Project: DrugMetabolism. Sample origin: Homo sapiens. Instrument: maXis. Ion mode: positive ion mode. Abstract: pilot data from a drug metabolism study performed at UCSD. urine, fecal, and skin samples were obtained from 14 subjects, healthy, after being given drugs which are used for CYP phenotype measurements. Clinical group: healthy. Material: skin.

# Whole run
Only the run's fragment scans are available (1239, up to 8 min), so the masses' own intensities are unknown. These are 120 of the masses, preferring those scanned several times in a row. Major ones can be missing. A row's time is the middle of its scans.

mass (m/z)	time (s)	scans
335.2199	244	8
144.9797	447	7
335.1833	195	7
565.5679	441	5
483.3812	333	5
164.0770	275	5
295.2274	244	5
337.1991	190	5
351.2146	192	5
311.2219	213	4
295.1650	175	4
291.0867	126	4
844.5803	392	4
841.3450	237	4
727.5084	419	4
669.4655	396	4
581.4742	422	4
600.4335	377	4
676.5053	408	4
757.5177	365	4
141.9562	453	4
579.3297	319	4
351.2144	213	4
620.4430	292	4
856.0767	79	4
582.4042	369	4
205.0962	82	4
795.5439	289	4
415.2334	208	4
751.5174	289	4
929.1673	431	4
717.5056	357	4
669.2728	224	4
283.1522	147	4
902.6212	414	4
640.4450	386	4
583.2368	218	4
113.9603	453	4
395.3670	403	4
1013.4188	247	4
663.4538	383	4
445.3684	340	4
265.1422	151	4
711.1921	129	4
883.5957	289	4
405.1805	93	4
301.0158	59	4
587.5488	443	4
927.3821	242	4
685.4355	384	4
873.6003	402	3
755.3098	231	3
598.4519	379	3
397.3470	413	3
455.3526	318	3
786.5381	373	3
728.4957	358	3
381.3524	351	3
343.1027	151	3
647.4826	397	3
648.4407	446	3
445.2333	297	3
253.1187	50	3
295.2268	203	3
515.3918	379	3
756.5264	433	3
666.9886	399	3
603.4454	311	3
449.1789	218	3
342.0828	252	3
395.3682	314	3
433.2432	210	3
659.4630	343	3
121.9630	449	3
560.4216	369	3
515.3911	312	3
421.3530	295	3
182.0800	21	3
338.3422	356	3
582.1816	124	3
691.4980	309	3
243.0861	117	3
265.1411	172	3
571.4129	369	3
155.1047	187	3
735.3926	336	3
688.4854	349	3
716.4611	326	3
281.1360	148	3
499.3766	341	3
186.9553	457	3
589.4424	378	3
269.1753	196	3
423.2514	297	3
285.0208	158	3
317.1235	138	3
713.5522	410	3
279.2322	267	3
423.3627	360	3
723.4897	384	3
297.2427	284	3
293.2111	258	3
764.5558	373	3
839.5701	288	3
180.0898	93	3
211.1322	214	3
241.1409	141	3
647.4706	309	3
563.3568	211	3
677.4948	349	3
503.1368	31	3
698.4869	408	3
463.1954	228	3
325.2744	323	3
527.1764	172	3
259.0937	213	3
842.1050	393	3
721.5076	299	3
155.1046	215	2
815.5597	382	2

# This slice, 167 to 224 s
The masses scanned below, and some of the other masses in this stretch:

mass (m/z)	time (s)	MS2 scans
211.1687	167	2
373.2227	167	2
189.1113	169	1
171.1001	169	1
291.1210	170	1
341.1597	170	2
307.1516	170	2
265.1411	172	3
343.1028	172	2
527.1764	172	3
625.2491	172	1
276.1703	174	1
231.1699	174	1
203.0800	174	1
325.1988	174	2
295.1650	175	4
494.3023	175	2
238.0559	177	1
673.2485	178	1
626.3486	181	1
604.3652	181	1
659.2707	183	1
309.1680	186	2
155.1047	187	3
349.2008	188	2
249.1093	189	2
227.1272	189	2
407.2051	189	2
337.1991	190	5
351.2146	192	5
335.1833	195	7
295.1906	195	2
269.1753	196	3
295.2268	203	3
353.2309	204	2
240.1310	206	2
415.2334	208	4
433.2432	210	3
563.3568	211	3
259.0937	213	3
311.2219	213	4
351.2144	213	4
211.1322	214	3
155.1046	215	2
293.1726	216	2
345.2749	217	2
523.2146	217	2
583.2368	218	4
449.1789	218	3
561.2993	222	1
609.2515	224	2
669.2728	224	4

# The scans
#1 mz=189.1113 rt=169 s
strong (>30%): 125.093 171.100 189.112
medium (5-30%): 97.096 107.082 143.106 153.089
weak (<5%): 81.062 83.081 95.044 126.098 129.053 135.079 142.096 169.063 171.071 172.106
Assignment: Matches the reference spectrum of Azelaic acid. Formula C9H16O4, ion [M+H]+, structure O=C(O)CCCCCCCC(=O)O.
Assigned peaks: m/z 135.079 C9H11O+ (3 H2O lost) | m/z 143.106 C8H15O2+ (CH2O2 lost) | m/z 153.089 C9H13O2+ (2 H2O lost) | m/z 171.100 C9H15O3+ (H2O lost) | m/z 189.112 C9H17O4+ precursor

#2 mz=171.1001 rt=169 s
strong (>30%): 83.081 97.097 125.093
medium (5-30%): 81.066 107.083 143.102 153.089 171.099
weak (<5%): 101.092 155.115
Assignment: Elutes with scan 1, and together they fit one molecule, C9H16O4, as [M+H]+ there and [M+H-H2O]+ here. So this ion is probably C9H15O3+.

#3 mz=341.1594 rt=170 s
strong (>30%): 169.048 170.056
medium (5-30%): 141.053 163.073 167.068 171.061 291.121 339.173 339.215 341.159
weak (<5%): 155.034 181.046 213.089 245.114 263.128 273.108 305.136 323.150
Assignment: Likely formula C17H24O7 ([M+H]+, ion C17H25O7+). (p = 0.84).
Assigned peaks: m/z 141.053 C7H9O3+ | m/z 169.048 C8H9O4+ (C9H16O3 lost) | m/z 213.089 C14H13O2+ | m/z 245.114 C15H17O3+ | m/z 263.128 C15H19O4+ (C2H6O3 lost) | m/z 291.121 C16H19O5+ | m/z 305.136 C17H21O5+ (2 H2O lost) | m/z 341.159 C17H25O7+ precursor

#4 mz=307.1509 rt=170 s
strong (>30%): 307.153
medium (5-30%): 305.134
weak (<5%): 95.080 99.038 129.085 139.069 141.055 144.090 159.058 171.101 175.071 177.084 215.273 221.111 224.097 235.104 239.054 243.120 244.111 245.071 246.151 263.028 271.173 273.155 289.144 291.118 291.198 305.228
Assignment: Best ion formula, uncertain: C15H24NaO5+.

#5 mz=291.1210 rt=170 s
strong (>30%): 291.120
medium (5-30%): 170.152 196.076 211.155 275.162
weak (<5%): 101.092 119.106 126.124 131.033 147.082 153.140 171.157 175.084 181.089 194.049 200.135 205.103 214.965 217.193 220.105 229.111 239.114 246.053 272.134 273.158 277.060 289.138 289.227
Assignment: Mass differences fit HPO3 to 211.155. Fragments with one fitting formula: 119.106 C6H15O2+. Formula: undetermined. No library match.

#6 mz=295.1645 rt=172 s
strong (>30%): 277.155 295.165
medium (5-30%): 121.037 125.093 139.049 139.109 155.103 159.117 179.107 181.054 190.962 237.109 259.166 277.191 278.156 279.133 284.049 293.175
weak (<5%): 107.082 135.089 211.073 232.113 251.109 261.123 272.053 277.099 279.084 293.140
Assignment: Likely formula C15H22N2O4 ([M+H]+, ion C15H23N2O4+). A better scan would help confirm this. (p = 0.79).
Assigned peaks: m/z 107.082 C3H11N2O2+ (C12H12O2 lost) | m/z 139.049 C6H7N2O2+ (C9H16O2 lost) | m/z 159.117 C12H15+ (C3H8N2O4 lost) | m/z 179.107 C11H15O2+ (C4H8N2O2 lost) | m/z 237.109 C13H17O4+ (C2H6N2 lost) | m/z 261.123 C14H17N2O3+ | m/z 277.155 C15H21N2O3+ (H2O lost) | m/z 279.133 C14H19N2O4+ (CH4 lost) | m/z 295.165 C15H23N2O4+ precursor

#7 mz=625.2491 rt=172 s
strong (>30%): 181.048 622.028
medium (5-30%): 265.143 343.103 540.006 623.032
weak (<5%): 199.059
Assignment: Best ion formula, uncertain: C30H41O14+. Much of the strong signal is not assigned to this ion.

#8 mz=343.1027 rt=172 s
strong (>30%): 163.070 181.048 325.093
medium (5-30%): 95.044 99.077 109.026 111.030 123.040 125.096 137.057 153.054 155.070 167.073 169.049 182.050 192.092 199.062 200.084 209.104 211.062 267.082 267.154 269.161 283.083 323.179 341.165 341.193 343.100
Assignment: Best ion formula, uncertain: C15H19O9+. A better scan would help confirm this. (p = 0.77).
Assigned peaks: m/z 111.030 C2H7O5+ | m/z 125.096 C8H13O+ | m/z 153.054 C8H9O3+ (C7H10O6 lost) | m/z 155.070 C8H11O3+ (C7H8O6 lost) | m/z 169.049 C8H9O4+ (C7H10O5 lost) | m/z 181.048 C9H9O4+ (C6H10O5 lost) | m/z 283.083 C13H15O7+ (C2H4O2 lost) | m/z 325.093 C15H17O8+ (H2O lost) | m/z 343.100 C15H19O9+ precursor

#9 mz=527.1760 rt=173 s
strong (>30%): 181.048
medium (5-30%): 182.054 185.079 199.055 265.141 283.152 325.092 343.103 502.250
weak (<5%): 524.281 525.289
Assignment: [M+H]+ of C24H30O13; a weak lead is COc1cc(C(=O)OCC2OC(Oc3cc(OC)c(OC)c(OC)c3)C(O)C(O)C2O)cc(OC)c1O or something close to it. (p = 0.52).
Assigned peaks: m/z 181.048 C9H9O4+ | m/z 185.079 C9H13O4+ | m/z 265.141 C15H21O4+ | m/z 283.152 C15H23O5+ | m/z 325.092 C15H17O8+ | m/z 343.103 C15H19O9+ (C9H12O4 lost)
Candidates for C24H30O13 [M+H]+, with the chance of each: COc1cc(C(=O)OCC2OC(Oc3cc(OC)c(OC)c(OC)c3)C(O)C(O)C2O)cc(OC)c1O (0.12) | COc1cc(OC)c(OC2OC(COC(=O)c3cc(OC)c(O)c(OC)c3)C(O)C(O)C2O)c(OC)c1 (in silico) (0.04) | not listed (0.84)

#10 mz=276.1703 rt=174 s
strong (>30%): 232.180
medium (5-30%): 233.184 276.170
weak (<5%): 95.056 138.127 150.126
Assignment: Ion formula C15H22N3O2+; adduct and structure open. A better scan would help confirm this. (p = 0.93).
Assigned peaks: m/z 150.126 C10H16N+ (C5H6N2O2 lost) | m/z 232.180 C14H22N3+ (CO2 lost) | m/z 276.170 C15H22N3O2+ precursor
Candidates for C15H21N3O2 [M+H]+, with the chance of each: CCCCCc1cccn1C(Cc1cnc[nH]1)C(=O)O (in silico) (0.10) | not listed (0.90)

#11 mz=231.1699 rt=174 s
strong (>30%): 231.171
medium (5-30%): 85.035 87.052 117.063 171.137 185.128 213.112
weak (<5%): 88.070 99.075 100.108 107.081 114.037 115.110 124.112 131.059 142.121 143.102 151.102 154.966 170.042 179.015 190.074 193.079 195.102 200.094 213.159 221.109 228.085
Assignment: Best ion formula, uncertain: C11H23N2O3+. The call may need more than this one scan.

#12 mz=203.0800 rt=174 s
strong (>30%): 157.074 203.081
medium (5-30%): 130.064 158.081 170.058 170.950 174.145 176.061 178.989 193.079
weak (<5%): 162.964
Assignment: Ion formula C11H11N2O2+; adduct and structure open. A better scan would help confirm this. (p = 0.98).
Assigned peaks: m/z 130.064 C9H8N+ (C2H3NO2 lost) | m/z 157.074 C10H9N2+ (CH2O2 lost) | m/z 203.081 C11H11N2O2+ precursor
Candidates for C11H10N2O2 [M+H]+, with the chance of each: Imino-tryptophan, N=C(Cc1c[nH]c2ccccc12)C(=O)O (0.10) | not listed (0.90)

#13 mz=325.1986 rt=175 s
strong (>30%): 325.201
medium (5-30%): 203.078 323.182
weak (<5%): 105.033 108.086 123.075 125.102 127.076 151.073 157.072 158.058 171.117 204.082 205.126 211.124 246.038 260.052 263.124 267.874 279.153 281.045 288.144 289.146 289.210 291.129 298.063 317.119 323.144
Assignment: Best ion formula, uncertain: C16H30NaO5+. A better scan would help confirm this.

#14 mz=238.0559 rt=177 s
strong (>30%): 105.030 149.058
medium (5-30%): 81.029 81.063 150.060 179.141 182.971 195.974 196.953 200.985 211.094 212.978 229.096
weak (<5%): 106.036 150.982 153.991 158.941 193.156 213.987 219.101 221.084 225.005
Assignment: Formula: undetermined. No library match.

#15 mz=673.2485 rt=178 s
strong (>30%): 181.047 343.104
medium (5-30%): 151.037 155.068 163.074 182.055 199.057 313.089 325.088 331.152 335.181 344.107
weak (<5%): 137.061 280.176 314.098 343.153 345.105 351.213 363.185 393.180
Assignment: Likely formula C34H40O14 ([M+H]+, ion C34H41O14+). (p = 0.84).
Assigned peaks: m/z 151.037 C8H7O3+ | m/z 163.074 C10H11O2+ | m/z 181.047 C9H9O4+ | m/z 313.089 C14H17O8+ | m/z 331.152 C19H23O5+ | m/z 343.104 C15H19O9+

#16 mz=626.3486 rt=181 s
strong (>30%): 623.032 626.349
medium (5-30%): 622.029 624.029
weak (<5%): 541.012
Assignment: Best ion formula, uncertain: C32H52NO11+. A better scan would help confirm this. Much of the strong signal is not assigned to this ion.

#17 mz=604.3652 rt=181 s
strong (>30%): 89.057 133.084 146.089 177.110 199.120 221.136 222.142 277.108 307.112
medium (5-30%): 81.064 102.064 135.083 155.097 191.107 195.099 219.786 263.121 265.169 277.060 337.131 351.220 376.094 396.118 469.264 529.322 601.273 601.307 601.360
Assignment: Fragments with one fitting formula: 102.064 C3H8N3O+. Formula: undetermined. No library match.

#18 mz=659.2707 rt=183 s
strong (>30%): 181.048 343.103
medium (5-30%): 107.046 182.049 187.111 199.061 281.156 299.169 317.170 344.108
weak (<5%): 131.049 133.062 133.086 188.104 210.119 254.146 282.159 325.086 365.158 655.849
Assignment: Likely formula C34H42O13 ([M+H]+, ion C34H43O13+). (p = 0.87).
Assigned peaks: m/z 181.048 C9H9O4+ | m/z 187.111 C13H15O+ | m/z 199.061 C9H11O5+ | m/z 281.156 C12H25O7+ | m/z 299.169 C12H27O8+ | m/z 317.170 C19H25O4+ | m/z 343.103 C15H19O9+
Candidates for C34H42O13 [M+H]+, with the chance of each: COc1cc(C(=O)OCC2OC(OC(CCc3ccc(O)cc3)CC(O)CCc3ccc(O)cc3)C(O)C(O)C2O)cc(OC)c1O (in silico) (0.17) | not listed (0.83)

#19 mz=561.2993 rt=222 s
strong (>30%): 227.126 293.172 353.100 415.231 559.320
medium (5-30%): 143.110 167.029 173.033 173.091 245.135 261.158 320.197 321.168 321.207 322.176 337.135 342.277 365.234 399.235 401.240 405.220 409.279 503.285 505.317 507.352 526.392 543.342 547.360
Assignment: Best ion formula, uncertain: C38H41O4+. This ion alone may not settle the call.

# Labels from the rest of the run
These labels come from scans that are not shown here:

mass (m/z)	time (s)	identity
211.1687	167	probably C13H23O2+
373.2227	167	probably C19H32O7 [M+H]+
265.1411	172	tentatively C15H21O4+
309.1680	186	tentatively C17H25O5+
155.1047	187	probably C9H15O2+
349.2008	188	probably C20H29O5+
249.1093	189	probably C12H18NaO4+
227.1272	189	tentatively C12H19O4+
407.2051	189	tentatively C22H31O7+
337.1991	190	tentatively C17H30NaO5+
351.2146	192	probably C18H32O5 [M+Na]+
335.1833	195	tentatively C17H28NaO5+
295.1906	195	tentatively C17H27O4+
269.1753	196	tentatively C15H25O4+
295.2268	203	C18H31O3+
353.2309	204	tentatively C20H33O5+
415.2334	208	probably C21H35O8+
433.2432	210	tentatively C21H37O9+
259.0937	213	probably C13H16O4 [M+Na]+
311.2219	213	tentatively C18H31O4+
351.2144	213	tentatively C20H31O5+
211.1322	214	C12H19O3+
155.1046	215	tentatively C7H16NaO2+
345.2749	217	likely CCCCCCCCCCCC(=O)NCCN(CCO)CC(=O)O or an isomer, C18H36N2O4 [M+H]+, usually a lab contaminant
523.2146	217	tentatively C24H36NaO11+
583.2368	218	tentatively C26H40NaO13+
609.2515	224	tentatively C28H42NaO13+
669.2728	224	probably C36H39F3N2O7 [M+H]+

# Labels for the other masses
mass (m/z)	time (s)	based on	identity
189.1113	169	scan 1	putatively Azelaic acid, C9H16O4 [M+H]+
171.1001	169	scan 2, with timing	probably [M+H-H2O]+ of the molecule that gives 189.1113 (putatively Azelaic acid)
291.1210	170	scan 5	unlabelled
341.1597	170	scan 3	probably C17H24O7 [M+H]+
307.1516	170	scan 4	tentatively C15H24NaO5+
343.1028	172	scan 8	tentatively C15H19O9+
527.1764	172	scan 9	tentatively COc1cc(C(=O)OCC2OC(Oc3cc(OC)c(OC)c(OC)c3)C(O)C(O)C2O)cc(OC)c1O or an isomer, C24H30O13 [M+H]+
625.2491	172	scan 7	tentatively C30H41O14+ (the spectrum may be mixed)
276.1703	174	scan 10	probably C15H22N3O2+
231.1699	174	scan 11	tentatively C11H23N2O3+
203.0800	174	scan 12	probably C11H11N2O2+
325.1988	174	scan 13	tentatively C16H30NaO5+
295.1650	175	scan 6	probably C15H22N2O4 [M+H]+
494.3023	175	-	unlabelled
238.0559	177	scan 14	unlabelled
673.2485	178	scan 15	probably C34H40O14 [M+H]+
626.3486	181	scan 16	tentatively C32H52NO11+ (the spectrum may be mixed), in a PEG-type series, so probably a contaminant
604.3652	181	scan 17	unlabelled
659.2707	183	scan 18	probably C34H42O13 [M+H]+
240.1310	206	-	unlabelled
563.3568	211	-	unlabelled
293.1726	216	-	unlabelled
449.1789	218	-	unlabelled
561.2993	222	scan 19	tentatively C38H41O4+

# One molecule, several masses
- At 169 s, 2 masses probably come from one molecule, putatively Azelaic acid (C9H16O4): 189.1113 [M+H]+ and 171.1001 [M+H-H2O]+.